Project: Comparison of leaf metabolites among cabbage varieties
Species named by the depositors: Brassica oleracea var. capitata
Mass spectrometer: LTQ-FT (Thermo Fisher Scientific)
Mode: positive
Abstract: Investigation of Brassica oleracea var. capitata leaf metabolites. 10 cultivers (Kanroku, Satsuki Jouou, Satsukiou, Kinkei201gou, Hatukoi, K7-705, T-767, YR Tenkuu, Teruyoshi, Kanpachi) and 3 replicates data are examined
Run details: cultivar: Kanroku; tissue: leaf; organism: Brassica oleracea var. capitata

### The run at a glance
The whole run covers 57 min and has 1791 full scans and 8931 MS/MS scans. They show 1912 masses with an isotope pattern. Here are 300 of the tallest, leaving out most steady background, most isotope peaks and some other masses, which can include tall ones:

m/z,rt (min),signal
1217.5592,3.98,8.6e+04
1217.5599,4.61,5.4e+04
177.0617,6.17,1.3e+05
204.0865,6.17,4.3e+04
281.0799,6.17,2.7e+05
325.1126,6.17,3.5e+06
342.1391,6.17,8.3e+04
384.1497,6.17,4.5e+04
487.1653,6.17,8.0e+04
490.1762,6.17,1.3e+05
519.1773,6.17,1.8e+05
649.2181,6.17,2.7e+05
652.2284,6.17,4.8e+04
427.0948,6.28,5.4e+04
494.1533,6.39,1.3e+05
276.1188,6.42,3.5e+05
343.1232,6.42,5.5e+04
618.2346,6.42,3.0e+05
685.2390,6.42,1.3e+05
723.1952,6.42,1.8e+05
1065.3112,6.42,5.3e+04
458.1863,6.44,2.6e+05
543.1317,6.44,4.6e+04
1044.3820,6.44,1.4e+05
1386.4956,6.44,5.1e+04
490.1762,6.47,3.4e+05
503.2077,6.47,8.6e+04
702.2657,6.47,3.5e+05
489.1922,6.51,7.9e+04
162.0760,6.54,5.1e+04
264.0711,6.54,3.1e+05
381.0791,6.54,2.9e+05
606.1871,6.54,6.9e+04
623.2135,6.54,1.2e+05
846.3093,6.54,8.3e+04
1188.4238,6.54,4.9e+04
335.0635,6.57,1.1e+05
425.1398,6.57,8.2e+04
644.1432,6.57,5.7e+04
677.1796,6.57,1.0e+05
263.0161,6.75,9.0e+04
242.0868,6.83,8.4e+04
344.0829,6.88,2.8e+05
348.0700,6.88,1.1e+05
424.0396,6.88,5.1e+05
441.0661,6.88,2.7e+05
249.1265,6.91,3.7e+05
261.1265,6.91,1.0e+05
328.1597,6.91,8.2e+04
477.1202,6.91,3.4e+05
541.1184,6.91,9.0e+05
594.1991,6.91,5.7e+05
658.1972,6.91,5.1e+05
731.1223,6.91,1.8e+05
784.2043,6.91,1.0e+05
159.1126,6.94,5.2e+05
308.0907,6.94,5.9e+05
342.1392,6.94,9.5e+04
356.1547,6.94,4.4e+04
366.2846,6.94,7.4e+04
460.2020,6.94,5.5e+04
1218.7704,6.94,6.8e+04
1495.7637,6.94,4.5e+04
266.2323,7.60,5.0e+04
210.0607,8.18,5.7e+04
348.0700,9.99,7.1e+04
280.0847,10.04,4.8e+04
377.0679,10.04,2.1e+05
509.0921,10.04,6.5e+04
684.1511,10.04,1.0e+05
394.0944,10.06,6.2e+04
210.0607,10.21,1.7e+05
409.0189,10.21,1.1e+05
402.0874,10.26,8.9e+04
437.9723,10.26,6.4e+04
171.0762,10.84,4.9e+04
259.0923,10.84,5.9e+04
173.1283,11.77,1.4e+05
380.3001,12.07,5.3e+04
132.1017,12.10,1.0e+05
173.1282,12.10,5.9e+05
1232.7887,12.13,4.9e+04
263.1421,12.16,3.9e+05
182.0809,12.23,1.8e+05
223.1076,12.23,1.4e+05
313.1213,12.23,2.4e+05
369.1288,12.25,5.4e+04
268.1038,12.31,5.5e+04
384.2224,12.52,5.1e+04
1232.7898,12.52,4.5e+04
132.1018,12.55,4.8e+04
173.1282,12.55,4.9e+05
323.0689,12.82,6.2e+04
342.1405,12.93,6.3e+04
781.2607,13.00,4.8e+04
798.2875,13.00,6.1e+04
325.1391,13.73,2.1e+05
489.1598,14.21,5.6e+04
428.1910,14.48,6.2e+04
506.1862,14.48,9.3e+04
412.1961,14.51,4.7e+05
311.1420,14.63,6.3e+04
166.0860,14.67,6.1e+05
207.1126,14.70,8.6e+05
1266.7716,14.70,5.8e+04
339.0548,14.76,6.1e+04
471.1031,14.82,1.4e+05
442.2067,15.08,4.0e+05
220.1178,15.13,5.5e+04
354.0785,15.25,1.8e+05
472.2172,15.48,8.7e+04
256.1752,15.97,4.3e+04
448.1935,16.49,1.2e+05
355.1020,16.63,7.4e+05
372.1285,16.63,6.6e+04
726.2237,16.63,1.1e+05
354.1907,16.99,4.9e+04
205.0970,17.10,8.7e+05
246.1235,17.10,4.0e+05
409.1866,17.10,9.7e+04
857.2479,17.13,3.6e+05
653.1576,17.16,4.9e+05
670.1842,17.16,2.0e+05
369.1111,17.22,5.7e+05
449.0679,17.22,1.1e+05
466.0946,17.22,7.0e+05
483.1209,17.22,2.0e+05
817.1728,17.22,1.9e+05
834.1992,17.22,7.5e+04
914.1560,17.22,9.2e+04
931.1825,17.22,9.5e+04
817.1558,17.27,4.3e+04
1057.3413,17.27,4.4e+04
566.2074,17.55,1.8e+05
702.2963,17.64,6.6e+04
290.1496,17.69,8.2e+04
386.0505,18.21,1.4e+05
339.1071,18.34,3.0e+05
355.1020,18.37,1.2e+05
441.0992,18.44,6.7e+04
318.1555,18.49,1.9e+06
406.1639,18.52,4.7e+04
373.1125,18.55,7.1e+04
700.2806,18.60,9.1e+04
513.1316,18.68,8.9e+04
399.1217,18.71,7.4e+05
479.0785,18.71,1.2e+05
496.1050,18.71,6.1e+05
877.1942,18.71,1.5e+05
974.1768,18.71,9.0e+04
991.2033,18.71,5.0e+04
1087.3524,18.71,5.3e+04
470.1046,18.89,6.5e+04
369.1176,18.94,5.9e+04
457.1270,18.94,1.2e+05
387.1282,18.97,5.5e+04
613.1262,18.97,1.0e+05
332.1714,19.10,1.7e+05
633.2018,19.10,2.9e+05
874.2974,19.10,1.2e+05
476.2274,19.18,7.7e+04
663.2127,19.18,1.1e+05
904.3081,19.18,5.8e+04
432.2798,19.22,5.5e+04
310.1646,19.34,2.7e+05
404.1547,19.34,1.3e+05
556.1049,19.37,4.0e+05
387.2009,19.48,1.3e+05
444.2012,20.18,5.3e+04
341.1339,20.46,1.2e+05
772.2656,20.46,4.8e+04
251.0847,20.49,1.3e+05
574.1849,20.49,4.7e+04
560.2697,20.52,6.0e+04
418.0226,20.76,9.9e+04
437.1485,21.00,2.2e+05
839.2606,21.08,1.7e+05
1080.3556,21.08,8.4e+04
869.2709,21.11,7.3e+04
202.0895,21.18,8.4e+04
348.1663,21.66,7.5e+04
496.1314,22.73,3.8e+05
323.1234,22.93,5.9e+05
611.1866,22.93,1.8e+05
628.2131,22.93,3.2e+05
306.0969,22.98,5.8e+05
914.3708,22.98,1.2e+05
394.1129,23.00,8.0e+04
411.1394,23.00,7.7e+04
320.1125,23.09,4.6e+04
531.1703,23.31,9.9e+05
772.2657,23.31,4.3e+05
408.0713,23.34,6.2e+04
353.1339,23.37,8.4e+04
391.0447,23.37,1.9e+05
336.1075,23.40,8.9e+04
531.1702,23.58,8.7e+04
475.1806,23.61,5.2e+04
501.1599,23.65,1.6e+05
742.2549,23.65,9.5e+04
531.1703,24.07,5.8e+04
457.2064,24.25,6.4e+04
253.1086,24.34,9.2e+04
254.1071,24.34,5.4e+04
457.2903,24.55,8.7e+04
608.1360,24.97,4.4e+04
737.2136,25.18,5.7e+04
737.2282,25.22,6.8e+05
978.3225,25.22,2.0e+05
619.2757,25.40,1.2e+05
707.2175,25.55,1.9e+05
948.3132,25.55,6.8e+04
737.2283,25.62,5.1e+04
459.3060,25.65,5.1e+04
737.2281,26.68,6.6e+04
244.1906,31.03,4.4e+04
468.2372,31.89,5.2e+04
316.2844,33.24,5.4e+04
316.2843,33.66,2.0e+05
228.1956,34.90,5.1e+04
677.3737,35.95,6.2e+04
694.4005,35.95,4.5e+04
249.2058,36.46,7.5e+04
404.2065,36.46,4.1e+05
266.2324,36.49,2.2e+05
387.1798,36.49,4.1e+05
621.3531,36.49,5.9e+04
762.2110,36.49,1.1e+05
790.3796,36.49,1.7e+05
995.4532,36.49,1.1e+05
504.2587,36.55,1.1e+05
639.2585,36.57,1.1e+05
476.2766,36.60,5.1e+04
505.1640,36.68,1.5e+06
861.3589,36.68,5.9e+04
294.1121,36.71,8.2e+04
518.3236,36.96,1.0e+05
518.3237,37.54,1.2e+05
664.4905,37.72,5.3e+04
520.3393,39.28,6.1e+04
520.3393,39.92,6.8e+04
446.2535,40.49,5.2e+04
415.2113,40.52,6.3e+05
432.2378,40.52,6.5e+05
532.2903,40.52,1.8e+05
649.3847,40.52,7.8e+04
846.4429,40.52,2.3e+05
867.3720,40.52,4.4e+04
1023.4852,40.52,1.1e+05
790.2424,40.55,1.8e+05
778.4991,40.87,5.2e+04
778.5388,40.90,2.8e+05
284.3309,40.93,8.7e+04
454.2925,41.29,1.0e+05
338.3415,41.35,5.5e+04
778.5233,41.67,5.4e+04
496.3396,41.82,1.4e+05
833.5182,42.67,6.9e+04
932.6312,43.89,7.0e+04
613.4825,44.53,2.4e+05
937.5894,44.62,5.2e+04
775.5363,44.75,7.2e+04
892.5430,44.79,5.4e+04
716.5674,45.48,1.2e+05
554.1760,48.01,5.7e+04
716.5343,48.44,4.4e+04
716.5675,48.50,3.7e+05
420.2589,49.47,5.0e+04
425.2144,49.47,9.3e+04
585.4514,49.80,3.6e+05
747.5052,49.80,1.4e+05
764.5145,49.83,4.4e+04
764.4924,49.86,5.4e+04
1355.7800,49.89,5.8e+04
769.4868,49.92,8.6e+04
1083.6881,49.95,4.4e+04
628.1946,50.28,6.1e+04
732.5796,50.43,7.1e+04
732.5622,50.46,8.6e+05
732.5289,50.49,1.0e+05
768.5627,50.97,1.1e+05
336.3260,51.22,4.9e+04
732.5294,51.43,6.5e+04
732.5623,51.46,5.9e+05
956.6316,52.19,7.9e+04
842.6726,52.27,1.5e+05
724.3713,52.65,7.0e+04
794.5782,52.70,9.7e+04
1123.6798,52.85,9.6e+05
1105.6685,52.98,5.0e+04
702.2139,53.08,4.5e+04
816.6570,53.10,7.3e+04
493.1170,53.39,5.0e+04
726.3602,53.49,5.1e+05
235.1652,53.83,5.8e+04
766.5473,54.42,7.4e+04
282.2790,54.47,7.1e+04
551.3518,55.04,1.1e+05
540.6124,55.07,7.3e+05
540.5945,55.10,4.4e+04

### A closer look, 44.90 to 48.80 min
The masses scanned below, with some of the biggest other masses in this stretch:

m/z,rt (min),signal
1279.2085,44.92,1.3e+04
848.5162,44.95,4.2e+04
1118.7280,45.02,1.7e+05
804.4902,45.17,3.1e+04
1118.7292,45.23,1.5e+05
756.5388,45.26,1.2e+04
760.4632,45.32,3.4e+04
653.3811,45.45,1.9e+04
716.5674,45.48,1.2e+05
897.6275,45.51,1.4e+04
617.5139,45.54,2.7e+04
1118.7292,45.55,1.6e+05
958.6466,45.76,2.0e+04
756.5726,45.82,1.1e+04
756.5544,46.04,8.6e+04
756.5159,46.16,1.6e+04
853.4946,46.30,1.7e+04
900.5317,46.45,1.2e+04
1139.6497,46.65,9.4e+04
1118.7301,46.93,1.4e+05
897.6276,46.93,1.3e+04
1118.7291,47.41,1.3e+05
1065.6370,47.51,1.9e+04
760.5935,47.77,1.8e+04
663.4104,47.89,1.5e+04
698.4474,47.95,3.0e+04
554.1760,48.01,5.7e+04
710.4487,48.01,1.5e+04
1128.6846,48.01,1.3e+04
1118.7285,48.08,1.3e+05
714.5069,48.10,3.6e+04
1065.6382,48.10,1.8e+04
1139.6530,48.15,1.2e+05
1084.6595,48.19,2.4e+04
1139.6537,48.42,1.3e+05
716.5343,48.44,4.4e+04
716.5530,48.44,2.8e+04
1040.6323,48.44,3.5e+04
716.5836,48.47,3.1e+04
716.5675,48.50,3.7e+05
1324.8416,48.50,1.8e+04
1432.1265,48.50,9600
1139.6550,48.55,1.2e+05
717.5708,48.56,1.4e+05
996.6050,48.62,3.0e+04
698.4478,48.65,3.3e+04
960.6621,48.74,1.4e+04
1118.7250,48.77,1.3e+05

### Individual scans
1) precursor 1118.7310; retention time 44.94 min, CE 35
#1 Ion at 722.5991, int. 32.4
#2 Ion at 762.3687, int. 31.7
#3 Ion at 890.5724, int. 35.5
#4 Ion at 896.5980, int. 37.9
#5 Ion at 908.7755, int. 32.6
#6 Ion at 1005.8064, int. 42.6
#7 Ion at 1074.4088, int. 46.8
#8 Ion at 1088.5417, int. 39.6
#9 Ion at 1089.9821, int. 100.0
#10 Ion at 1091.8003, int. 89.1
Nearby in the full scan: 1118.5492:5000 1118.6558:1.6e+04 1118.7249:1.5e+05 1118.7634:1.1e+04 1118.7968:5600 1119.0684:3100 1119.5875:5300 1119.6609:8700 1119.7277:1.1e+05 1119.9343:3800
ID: Tentative composition C60H96N9O11+. Another ion of the same compound would help confirm this. Some main peaks are unassigned, so the spectrum may be mixed.

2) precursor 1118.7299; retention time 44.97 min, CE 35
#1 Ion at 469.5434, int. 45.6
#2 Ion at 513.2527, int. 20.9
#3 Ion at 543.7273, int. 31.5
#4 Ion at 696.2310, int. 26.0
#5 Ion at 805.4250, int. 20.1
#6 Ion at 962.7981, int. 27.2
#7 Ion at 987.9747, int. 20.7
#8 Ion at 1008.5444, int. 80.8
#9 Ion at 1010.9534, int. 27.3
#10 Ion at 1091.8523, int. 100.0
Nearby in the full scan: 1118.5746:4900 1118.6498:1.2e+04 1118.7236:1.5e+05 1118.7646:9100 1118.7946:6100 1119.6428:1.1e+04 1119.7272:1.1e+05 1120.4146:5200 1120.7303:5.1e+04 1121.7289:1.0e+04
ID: Tentative composition C60H96N9O11+. Another ion of the same compound would help confirm this. Some main peaks are unassigned, so the spectrum may be mixed.

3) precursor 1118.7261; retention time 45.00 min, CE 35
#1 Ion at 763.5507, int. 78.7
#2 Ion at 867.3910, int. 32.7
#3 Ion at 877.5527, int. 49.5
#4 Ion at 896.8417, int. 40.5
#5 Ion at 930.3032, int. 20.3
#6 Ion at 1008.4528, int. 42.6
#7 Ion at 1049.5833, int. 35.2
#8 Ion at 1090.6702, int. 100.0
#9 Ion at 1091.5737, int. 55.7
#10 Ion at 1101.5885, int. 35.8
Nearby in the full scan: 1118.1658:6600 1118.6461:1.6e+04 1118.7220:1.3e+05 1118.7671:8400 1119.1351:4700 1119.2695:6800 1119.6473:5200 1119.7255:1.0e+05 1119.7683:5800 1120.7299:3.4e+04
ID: Tentative composition C60H96N9O11+. Another ion of the same compound would help confirm this. Some main peaks are unassigned, so the spectrum may be mixed.

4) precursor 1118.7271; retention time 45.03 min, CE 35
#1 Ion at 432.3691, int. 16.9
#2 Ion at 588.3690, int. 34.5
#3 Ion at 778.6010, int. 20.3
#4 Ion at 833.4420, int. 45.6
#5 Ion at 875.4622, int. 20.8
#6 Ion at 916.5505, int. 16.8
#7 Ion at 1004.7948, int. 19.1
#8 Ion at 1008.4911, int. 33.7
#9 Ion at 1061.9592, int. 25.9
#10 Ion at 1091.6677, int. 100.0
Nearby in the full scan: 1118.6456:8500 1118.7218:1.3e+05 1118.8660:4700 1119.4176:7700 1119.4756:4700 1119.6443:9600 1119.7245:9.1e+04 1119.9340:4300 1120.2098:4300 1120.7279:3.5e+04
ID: Tentative composition C60H96N9O11+. Another ion of the same compound would help confirm this. Some main peaks are unassigned, so the spectrum may be mixed.

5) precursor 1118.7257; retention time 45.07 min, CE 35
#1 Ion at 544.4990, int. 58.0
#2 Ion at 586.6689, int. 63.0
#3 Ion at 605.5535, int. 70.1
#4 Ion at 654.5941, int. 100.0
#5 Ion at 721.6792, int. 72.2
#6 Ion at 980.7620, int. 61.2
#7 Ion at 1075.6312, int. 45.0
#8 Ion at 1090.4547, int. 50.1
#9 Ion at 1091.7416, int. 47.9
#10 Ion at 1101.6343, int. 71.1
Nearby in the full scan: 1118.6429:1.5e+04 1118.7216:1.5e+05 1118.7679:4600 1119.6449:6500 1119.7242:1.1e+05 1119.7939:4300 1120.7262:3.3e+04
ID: Tentative composition C60H96N9O11+. Another ion of the same compound would help confirm this. Some main peaks are unassigned, so the spectrum may be mixed.

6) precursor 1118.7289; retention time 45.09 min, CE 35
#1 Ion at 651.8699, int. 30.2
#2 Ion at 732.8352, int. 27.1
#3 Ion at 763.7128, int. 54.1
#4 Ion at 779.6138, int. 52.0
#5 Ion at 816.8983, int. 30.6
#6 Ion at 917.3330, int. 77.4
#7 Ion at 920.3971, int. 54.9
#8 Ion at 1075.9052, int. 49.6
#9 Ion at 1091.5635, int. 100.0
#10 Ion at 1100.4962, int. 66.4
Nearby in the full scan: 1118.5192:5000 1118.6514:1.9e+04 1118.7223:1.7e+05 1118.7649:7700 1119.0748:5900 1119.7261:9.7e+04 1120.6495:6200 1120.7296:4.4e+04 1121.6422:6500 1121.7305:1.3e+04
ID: Tentative composition C60H96N9O11+. Another ion of the same compound would help confirm this. Some main peaks are unassigned, so the spectrum may be mixed.

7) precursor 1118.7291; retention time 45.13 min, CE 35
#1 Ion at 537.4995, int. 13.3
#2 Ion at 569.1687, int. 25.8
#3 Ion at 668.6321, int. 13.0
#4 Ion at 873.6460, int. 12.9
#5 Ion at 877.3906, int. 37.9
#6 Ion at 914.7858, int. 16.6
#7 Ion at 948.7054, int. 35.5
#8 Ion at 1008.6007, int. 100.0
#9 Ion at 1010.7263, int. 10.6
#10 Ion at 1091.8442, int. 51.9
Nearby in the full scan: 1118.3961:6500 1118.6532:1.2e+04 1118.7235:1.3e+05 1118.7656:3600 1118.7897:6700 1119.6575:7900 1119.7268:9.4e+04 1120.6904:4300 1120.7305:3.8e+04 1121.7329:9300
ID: Tentative composition C60H96N9O11+. Another ion of the same compound would help confirm this. Some main peaks are unassigned, so the spectrum may be mixed.

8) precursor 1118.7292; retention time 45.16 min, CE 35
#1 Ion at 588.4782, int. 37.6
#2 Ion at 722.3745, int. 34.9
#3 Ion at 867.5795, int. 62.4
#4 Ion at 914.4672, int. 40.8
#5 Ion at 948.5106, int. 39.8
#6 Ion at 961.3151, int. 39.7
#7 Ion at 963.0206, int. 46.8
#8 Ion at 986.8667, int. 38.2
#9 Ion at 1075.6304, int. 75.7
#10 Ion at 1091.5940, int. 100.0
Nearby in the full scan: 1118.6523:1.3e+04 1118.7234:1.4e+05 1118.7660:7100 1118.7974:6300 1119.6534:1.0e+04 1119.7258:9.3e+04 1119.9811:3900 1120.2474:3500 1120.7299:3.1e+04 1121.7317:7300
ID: Tentative composition C60H96N9O11+. Another ion of the same compound would help confirm this. Some main peaks are unassigned, so the spectrum may be mixed.

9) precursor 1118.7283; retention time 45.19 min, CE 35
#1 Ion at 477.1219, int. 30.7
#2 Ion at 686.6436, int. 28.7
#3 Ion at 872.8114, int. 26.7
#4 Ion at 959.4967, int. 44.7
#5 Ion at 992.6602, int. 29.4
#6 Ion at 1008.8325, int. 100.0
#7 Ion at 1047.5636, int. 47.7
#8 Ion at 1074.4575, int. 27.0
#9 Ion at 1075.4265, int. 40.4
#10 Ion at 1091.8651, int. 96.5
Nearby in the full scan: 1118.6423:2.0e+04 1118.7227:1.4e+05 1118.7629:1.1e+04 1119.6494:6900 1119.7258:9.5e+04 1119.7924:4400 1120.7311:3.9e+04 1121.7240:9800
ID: Tentative composition C60H96N9O11+. Another ion of the same compound would help confirm this. Some main peaks are unassigned, so the spectrum may be mixed.

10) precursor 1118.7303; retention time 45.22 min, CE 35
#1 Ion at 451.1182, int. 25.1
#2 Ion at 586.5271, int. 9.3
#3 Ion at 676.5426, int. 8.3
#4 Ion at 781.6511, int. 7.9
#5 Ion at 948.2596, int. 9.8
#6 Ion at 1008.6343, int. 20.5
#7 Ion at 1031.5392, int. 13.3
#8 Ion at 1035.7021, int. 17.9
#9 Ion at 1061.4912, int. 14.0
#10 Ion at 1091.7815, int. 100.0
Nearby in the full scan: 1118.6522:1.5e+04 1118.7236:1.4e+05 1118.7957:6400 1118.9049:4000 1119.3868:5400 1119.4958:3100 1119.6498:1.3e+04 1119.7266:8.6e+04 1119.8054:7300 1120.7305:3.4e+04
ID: Tentative composition C60H96N9O11+. Another ion of the same compound would help confirm this. Some main peaks are unassigned, so the spectrum may be mixed.

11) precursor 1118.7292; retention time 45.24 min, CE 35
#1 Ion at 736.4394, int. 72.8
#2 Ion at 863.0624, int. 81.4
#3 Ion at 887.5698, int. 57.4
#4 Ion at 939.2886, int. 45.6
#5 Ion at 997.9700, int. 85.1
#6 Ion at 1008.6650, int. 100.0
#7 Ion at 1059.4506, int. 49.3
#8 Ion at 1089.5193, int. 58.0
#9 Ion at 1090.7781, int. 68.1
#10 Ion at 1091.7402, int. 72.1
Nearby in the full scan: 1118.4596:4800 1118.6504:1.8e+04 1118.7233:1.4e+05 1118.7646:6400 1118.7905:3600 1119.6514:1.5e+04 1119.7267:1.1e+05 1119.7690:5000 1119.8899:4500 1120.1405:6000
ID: Tentative composition C60H96N9O11+. Another ion of the same compound would help confirm this. Some main peaks are unassigned, so the spectrum may be mixed.

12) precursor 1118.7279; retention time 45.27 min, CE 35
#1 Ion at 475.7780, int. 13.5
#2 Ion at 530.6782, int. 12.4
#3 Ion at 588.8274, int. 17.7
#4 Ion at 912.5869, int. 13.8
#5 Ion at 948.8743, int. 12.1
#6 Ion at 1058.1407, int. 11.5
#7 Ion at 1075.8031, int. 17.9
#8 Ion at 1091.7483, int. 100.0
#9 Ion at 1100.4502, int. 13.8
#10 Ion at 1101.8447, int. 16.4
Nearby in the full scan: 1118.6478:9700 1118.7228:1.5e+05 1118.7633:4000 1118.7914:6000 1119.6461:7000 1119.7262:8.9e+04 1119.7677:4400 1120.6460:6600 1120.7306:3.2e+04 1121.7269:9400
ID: Tentative composition C60H96N9O11+. Another ion of the same compound would help confirm this. Some main peaks are unassigned, so the spectrum may be mixed.

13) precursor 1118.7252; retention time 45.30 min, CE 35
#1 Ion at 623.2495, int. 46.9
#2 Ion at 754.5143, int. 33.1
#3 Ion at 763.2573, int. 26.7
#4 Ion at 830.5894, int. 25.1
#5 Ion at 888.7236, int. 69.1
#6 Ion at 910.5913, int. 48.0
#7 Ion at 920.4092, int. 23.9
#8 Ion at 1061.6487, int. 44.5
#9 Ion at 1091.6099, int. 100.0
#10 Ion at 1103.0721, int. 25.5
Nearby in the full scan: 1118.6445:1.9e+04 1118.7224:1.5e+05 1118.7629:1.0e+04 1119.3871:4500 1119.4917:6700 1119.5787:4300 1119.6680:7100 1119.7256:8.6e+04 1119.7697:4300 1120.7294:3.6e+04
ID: Tentative composition C60H96N9O11+. Another ion of the same compound would help confirm this.

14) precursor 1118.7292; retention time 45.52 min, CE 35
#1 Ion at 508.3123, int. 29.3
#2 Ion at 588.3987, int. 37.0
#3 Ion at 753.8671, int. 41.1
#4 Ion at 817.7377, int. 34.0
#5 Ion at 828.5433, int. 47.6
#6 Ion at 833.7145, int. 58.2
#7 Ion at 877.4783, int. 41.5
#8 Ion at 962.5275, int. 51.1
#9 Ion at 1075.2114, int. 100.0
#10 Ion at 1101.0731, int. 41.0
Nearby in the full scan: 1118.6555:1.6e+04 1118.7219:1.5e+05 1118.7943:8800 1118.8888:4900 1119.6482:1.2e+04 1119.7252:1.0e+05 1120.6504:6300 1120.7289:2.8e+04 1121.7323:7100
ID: Tentative composition C60H96N9O11+. Another ion of the same compound would help confirm this.

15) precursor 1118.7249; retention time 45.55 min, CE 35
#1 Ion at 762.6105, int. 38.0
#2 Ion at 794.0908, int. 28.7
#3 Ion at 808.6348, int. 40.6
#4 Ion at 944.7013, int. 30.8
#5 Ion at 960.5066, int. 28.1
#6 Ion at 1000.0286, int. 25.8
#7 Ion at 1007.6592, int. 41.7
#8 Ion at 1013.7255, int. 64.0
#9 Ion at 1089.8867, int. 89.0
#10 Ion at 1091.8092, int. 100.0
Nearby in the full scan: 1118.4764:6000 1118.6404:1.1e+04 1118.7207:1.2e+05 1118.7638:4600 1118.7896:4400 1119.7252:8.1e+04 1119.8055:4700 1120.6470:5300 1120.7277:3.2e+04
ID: Tentative composition C60H96N9O11+. Another ion of the same compound would help confirm this. Some main peaks are unassigned, so the spectrum may be mixed.

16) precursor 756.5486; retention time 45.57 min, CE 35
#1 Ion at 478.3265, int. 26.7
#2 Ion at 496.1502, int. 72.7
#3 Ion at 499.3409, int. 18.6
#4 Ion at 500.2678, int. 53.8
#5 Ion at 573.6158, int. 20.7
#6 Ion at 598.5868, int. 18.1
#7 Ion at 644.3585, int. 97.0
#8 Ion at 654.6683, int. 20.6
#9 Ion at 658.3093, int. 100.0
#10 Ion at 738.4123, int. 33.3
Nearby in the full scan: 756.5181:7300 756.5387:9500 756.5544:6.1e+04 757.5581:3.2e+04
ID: Tentative composition C42H79NO8P+. This scan alone may not settle the call. Some main peaks are unassigned, so the spectrum may be mixed.

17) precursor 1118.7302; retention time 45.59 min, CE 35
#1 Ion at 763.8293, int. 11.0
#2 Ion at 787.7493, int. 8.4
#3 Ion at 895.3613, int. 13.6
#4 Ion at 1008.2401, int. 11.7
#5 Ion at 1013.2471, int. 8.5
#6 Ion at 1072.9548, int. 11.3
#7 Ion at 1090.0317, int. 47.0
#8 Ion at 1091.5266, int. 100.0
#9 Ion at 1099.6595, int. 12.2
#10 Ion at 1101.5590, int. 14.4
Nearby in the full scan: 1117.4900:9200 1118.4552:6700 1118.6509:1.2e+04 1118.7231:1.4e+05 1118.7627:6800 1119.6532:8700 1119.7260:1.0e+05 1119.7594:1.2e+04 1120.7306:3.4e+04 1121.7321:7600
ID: Tentative composition C60H96N9O11+. Another ion of the same compound would help confirm this. Some main peaks are unassigned, so the spectrum may be mixed.

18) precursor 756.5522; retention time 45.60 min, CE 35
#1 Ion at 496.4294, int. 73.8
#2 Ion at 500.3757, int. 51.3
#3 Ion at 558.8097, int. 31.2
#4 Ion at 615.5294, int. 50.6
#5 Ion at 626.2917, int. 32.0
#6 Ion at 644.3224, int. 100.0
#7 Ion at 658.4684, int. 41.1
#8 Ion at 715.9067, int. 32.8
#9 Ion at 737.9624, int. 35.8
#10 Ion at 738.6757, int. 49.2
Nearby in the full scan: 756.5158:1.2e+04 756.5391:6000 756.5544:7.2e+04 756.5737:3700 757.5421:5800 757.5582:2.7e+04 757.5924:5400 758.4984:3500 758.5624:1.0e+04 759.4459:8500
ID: Tentative composition C42H79NO8P+. This scan alone may not settle the call. Some main peaks are unassigned, so the spectrum may be mixed.

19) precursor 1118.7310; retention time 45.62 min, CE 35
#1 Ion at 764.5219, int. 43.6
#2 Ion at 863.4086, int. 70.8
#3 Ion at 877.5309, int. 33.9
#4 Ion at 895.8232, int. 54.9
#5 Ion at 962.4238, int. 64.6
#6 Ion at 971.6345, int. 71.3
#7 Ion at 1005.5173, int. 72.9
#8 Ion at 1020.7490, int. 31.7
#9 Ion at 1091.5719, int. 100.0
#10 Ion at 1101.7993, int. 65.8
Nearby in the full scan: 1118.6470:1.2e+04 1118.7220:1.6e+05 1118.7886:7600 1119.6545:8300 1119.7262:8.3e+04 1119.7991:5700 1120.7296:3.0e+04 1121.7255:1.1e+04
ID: Tentative composition C60H96N9O11+. Another ion of the same compound would help confirm this. Some main peaks are unassigned, so the spectrum may be mixed.

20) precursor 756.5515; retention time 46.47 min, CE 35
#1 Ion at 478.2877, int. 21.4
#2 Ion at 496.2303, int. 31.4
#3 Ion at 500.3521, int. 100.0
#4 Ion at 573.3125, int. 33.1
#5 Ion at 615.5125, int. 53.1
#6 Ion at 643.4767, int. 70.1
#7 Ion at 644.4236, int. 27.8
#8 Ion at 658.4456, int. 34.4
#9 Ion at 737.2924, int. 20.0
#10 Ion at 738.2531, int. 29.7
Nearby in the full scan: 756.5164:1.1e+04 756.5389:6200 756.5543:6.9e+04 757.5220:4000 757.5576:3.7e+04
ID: Tentative composition C42H79NO8P+. This scan alone may not settle the call.

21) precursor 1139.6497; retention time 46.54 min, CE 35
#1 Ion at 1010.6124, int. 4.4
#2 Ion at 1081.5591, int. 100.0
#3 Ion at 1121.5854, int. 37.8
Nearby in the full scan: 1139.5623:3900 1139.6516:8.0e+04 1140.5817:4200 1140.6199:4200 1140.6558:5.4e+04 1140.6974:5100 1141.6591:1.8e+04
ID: Tentative composition C60H92KN8O11+. Another ion of the same compound would help confirm this. Some main peaks are unassigned, so the spectrum may be mixed.

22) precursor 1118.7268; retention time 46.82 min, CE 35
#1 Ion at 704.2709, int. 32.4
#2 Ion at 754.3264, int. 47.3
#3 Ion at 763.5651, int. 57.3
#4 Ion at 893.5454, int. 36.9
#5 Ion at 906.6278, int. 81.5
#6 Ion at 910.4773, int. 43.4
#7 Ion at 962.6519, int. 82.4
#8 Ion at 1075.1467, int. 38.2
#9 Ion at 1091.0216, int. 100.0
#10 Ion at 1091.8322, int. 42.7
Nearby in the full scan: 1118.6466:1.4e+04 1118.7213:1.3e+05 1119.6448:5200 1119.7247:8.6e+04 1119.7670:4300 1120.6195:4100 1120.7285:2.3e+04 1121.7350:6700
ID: The ion is C60H96N9O11+. Another ion of the same compound would help confirm this. Some main peaks are unassigned, so the spectrum may be mixed.

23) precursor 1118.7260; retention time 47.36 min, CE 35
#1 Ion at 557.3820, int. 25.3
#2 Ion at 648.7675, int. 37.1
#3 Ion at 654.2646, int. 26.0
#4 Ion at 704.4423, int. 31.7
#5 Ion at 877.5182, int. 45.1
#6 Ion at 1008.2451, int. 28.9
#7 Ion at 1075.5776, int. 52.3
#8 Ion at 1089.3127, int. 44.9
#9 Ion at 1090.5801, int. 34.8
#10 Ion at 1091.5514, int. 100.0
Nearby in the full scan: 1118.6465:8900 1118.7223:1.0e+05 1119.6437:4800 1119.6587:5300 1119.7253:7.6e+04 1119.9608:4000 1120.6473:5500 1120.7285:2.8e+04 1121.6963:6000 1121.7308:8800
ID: Tentative composition C60H96N9O11+. Another ion of the same compound would help confirm this. Some main peaks are unassigned, so the spectrum may be mixed.

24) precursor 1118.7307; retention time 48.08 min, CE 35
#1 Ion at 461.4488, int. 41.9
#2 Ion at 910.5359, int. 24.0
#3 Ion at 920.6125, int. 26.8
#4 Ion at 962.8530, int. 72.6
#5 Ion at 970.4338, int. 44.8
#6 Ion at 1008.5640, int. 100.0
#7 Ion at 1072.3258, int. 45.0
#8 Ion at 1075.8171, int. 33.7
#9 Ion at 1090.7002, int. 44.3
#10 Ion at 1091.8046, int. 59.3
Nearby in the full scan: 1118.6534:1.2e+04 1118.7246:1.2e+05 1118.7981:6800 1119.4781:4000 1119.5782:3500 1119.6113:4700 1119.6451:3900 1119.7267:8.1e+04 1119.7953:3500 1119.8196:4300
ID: Tentative composition C60H96N9O11+. Another ion of the same compound would help confirm this. Some main peaks are unassigned, so the spectrum may be mixed.

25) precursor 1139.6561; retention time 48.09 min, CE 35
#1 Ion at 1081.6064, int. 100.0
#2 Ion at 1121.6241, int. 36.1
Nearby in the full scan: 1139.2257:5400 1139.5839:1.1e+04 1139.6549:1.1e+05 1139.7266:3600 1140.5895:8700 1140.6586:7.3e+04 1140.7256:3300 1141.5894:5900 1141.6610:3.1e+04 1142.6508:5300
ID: [M+K]+ of C60H92N8O11; a weak lead is Aureobasidin A, CCC(C)C1NC(=O)C2CCCN2C(=O)C(Cc2ccccc2)N(C)C(=O)C(Cc2ccccc2)NC(=O)C(C(C)C)N(C)C(=O)C(C(C)CC)OC(=O)C(C(C)(C)O)N(C)C(=O)C(CC(C)C)NC(=O)C(C(C)C)N(C)C1=O or something close to it. Another ion of the same compound would help confirm this. (p = 0.62)

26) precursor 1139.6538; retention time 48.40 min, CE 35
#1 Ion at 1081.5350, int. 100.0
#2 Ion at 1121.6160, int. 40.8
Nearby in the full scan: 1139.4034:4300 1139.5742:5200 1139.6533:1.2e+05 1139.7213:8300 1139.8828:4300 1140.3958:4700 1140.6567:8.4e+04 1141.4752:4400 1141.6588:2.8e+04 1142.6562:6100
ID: Tentative composition C60H92KN8O11+. Another ion of the same compound would help confirm this. Some main peaks are unassigned, so the spectrum may be mixed.

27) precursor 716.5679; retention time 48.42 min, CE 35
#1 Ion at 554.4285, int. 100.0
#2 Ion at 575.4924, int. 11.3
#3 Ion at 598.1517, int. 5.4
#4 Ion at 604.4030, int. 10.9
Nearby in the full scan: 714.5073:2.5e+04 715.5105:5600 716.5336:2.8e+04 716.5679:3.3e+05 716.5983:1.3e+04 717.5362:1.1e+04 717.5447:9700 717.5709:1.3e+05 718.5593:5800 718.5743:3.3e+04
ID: Tentative composition C40H78NO9+. This scan alone may not settle the call. (p = 0.69).
Peak formulas, by exact mass:
  554.4285 = C28H60NO9+ (C12H18 lost)
  575.4924 = C33H67O7+ (C7H11NO2 lost)

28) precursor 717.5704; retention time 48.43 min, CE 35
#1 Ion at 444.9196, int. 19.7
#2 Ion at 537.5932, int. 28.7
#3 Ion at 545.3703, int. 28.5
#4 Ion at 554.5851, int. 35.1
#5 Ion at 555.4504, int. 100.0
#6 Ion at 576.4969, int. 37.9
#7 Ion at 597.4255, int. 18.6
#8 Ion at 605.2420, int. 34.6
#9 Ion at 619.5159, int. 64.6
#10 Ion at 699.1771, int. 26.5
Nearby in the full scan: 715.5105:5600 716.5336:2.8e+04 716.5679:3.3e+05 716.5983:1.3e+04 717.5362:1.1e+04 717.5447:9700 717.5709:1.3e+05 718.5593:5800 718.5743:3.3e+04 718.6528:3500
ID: A weak lead: HexCer 34:1;O3, C40H77NO9, [M+H]+. The selected precursor is its M+1 isotope peak. (p = 0.66)

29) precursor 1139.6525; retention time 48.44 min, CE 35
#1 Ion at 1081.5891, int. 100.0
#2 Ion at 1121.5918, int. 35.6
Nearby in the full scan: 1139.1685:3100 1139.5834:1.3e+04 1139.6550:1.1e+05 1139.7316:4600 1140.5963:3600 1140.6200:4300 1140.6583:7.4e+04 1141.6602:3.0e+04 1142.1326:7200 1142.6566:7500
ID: [M+K]+ of C60H92N8O11; probably Aureobasidin A, CCC(C)C1NC(=O)C2CCCN2C(=O)C(Cc2ccccc2)N(C)C(=O)C(Cc2ccccc2)NC(=O)C(C(C)C)N(C)C(=O)C(C(C)CC)OC(=O)C(C(C)(C)O)N(C)C(=O)C(CC(C)C)NC(=O)C(C(C)C)N(C)C1=O or a near isomer. Another ion of the same compound would help confirm this. (p = 0.77)

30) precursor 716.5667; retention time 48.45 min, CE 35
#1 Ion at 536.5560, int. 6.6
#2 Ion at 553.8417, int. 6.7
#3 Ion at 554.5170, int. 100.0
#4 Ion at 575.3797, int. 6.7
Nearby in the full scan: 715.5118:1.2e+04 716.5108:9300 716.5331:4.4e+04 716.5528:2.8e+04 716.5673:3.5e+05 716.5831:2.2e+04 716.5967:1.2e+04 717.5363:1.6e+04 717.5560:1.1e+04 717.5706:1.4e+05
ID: Tentative composition C40H78NO9+. This scan alone may not settle the call. (p = 0.69).
Peak formulas, by exact mass:
  554.5170 = C34H68NO4+ (C6H10O5 lost)

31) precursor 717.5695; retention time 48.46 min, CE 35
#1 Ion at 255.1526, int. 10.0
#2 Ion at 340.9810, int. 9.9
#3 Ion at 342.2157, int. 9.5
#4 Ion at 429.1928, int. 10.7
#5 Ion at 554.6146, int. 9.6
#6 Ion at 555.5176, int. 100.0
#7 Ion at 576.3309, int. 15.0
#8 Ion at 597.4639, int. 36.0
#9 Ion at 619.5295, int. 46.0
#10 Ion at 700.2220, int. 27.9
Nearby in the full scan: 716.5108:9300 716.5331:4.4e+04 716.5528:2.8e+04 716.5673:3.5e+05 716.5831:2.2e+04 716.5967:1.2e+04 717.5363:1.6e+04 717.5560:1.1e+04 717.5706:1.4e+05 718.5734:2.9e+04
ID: A weak lead: HexCer 34:1;O3, C40H77NO9, [M+H]+. The selected precursor is its M+1 isotope peak. (p = 0.63)

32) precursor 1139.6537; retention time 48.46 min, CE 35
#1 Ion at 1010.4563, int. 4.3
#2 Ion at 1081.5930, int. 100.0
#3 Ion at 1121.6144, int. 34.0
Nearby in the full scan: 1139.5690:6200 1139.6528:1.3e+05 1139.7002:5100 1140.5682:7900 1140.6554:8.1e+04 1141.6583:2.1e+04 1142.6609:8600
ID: [M+K]+ of C60H92N8O11; probably Aureobasidin A, CCC(C)C1NC(=O)C2CCCN2C(=O)C(Cc2ccccc2)N(C)C(=O)C(Cc2ccccc2)NC(=O)C(C(C)C)N(C)C(=O)C(C(C)CC)OC(=O)C(C(C)(C)O)N(C)C(=O)C(CC(C)C)NC(=O)C(C(C)C)N(C)C1=O or a near isomer. Another ion of the same compound would help confirm this. (p = 0.78).
Peak formulas, by exact mass:
  1081.5930 = C58H86KN6O11+ (C2H6N2 lost)

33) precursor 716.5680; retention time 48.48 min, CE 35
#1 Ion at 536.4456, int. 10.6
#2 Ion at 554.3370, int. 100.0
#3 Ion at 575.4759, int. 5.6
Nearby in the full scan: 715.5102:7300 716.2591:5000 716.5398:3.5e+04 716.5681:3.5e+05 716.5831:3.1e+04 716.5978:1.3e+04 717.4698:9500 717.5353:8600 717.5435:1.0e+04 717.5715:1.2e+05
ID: Tentative composition C40H78NO9+. This scan alone may not settle the call. Some main peaks are unassigned, so the spectrum may be mixed.

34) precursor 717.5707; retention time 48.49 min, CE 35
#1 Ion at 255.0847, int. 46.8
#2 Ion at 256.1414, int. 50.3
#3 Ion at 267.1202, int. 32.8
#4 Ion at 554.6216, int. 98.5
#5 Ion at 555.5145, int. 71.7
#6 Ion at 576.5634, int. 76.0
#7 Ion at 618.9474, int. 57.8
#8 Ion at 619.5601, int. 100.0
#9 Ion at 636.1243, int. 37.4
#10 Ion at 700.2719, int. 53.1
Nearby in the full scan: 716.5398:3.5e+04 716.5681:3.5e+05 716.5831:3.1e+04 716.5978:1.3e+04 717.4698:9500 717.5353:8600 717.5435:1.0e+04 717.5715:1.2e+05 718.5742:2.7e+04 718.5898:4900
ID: Tentative composition C40H78NO9+. The selected precursor is its M+1 isotope peak.

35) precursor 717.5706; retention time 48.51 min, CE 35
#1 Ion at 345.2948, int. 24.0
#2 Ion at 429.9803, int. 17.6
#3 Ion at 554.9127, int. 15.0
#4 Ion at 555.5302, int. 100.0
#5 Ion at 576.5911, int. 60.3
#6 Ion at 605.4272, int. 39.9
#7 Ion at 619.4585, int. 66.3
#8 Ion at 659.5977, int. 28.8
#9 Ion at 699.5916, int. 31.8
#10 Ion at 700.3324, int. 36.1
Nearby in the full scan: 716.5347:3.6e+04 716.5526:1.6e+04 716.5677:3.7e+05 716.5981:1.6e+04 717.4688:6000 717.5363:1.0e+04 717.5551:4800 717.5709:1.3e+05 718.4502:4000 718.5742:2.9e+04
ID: Tentative composition C40H78NO9+. The selected precursor is its M+1 isotope peak.

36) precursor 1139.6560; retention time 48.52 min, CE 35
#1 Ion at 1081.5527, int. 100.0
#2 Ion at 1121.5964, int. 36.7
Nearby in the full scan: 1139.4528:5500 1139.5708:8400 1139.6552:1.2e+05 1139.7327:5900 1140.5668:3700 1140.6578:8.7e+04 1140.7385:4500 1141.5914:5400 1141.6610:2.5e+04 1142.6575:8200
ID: Tentative composition C60H92KN8O11+. Another ion of the same compound would help confirm this. Some main peaks are unassigned, so the spectrum may be mixed.

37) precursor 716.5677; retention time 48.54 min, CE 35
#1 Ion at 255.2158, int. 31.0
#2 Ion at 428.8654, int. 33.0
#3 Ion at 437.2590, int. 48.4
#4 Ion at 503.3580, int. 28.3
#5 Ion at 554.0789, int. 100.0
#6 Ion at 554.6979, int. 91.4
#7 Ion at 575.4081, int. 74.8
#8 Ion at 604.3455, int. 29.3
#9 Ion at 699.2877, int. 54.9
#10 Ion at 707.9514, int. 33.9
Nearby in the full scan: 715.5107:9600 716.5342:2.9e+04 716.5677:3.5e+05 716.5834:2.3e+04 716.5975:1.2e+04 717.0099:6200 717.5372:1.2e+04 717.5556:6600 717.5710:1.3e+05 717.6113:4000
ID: Tentative composition C40H78NO9+. This scan alone may not settle the call. Some main peaks are unassigned, so the spectrum may be mixed.

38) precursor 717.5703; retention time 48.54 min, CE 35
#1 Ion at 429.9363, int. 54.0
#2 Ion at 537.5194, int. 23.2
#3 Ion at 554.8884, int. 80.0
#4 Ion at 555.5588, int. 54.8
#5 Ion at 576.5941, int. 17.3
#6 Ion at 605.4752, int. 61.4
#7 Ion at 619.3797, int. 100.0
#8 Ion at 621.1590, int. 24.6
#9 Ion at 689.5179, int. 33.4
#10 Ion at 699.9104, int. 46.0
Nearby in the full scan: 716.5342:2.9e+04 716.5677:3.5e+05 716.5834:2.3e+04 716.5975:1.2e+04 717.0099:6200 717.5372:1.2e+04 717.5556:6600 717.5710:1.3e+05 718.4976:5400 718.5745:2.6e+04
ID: Tentative composition C40H78NO9+. The selected precursor is its M+1 isotope peak.

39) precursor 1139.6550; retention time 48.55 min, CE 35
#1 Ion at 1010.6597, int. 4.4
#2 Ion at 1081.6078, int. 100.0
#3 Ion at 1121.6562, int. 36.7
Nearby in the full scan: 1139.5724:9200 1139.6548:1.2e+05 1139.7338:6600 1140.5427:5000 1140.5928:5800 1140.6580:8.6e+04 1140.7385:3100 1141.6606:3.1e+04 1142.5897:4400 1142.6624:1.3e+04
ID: [M+K]+ of C60H92N8O11; probably Aureobasidin A, CCC(C)C1NC(=O)C2CCCN2C(=O)C(Cc2ccccc2)N(C)C(=O)C(Cc2ccccc2)NC(=O)C(C(C)C)N(C)C(=O)C(C(C)CC)OC(=O)C(C(C)(C)O)N(C)C(=O)C(CC(C)C)NC(=O)C(C(C)C)N(C)C1=O or a near isomer. Another ion of the same compound would help confirm this. (p = 0.75)

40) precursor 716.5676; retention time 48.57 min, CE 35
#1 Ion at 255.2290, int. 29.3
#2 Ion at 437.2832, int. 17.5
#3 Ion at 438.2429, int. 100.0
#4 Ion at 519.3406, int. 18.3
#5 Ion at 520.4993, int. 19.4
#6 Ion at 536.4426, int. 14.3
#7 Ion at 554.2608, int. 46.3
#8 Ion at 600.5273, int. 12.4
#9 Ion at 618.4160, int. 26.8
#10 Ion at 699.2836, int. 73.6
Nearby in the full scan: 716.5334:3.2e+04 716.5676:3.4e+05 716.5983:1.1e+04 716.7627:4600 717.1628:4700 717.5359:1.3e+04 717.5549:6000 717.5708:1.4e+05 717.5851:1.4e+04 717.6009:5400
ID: Tentative composition C40H78NO9+. This scan alone may not settle the call. Some main peaks are unassigned, so the spectrum may be mixed.

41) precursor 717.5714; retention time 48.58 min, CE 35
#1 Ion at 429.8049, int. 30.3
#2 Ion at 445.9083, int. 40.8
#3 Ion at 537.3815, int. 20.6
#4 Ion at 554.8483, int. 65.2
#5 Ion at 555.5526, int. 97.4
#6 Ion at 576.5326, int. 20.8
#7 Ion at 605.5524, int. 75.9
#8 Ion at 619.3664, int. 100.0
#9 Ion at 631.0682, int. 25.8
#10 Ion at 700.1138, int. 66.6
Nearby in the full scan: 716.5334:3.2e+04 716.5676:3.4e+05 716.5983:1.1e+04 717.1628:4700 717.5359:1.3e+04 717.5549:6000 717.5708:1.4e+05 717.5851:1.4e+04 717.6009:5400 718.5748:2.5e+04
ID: Tentative composition C40H78NO9+. The selected precursor is its M+1 isotope peak.

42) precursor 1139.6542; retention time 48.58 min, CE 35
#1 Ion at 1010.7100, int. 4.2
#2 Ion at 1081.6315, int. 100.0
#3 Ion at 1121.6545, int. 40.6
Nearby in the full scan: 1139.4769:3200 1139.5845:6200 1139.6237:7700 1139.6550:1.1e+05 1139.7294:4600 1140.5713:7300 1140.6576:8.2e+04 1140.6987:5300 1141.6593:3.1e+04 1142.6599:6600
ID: [M+K]+ of C60H92N8O11; a weak lead is Aureobasidin A, CCC(C)C1NC(=O)C2CCCN2C(=O)C(Cc2ccccc2)N(C)C(=O)C(Cc2ccccc2)NC(=O)C(C(C)C)N(C)C(=O)C(C(C)CC)OC(=O)C(C(C)(C)O)N(C)C(=O)C(CC(C)C)NC(=O)C(C(C)C)N(C)C1=O or something close to it. Another ion of the same compound would help confirm this. (p = 0.51).
Peak formulas, by exact mass:
  1010.7100 = C59H92N7O7+ (CKNO4 lost)

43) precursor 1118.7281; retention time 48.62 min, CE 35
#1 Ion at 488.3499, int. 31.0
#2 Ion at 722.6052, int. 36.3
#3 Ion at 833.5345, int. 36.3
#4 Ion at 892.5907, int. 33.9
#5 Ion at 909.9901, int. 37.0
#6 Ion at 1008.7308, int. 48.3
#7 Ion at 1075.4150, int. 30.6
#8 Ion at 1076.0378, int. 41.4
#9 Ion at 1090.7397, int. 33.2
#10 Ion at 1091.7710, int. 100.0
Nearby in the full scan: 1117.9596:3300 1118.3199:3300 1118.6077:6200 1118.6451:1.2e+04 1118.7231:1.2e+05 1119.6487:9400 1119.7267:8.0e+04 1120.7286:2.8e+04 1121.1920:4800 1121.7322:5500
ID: Tentative composition C60H96N9O11+. Another ion of the same compound would help confirm this. Some main peaks are unassigned, so the spectrum may be mixed.

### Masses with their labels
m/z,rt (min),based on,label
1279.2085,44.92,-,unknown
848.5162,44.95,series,"probably an ethoxylated polymer, in a series with steps of C2H4O"
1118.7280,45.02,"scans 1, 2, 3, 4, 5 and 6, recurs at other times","tentatively C60H96N9O11+ (the spectrum may be mixed) (perhaps background, or a peak's tail)"
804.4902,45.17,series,"probably an ethoxylated polymer, in a series with steps of C2H4O"
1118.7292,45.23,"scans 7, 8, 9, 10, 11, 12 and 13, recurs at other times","tentatively C60H96N9O11+ (the spectrum may be mixed) (perhaps background, or a peak's tail)"
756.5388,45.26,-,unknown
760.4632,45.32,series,"probably an ethoxylated polymer, in a series with steps of C2H4O"
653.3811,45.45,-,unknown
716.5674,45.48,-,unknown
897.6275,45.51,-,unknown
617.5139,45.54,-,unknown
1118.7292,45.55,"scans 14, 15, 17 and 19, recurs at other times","tentatively C60H96N9O11+ (perhaps background, or a peak's tail)"
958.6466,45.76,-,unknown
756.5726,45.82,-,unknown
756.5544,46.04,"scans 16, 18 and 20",tentatively C42H79NO8P+ (the spectrum may be mixed)
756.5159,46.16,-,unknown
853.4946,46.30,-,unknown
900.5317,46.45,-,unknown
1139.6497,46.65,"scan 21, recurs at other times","tentatively C60H92KN8O11+ (the spectrum may be mixed) (perhaps background, or a peak's tail)"
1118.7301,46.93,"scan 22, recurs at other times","probably C60H96N9O11+ (the spectrum may be mixed) (perhaps background, or a peak's tail)"
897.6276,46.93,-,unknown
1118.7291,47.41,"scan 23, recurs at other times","tentatively C60H96N9O11+ (the spectrum may be mixed) (perhaps background, or a peak's tail)"
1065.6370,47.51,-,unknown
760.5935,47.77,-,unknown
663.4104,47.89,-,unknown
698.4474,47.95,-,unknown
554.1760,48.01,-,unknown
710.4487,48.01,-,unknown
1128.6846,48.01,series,"probably an ethoxylated polymer, in a series with steps of C2H4O"
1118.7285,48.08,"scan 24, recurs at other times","tentatively C60H96N9O11+ (the spectrum may be mixed) (perhaps background, or a peak's tail)"
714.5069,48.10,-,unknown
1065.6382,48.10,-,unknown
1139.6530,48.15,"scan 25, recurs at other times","tentatively Aureobasidin A or an isomer, C60H92N8O11 [M+K]+ (perhaps background, or a peak's tail)"
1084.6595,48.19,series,"probably an ethoxylated polymer, in a series with steps of C2H4O"
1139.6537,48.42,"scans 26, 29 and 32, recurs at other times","likely Aureobasidin A or an isomer, C60H92N8O11 [M+K]+ (perhaps background, or a peak's tail)"
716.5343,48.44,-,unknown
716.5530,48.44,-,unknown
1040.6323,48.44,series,"probably an ethoxylated polymer, in a series with steps of C2H4O"
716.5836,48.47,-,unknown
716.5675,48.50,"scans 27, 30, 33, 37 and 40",tentatively C40H78NO9+
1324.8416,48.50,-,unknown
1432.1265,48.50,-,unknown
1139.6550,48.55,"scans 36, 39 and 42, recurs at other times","likely Aureobasidin A or an isomer, C60H92N8O11 [M+K]+ (perhaps background, or a peak's tail)"
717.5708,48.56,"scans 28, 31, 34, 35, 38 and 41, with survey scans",probably an isotope peak of 716.5675
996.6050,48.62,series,"probably an ethoxylated polymer, in a series with steps of C2H4O"
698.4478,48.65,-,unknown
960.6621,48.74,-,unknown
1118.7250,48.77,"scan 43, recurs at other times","tentatively C60H96N9O11+ (the spectrum may be mixed) (perhaps background, or a peak's tail)"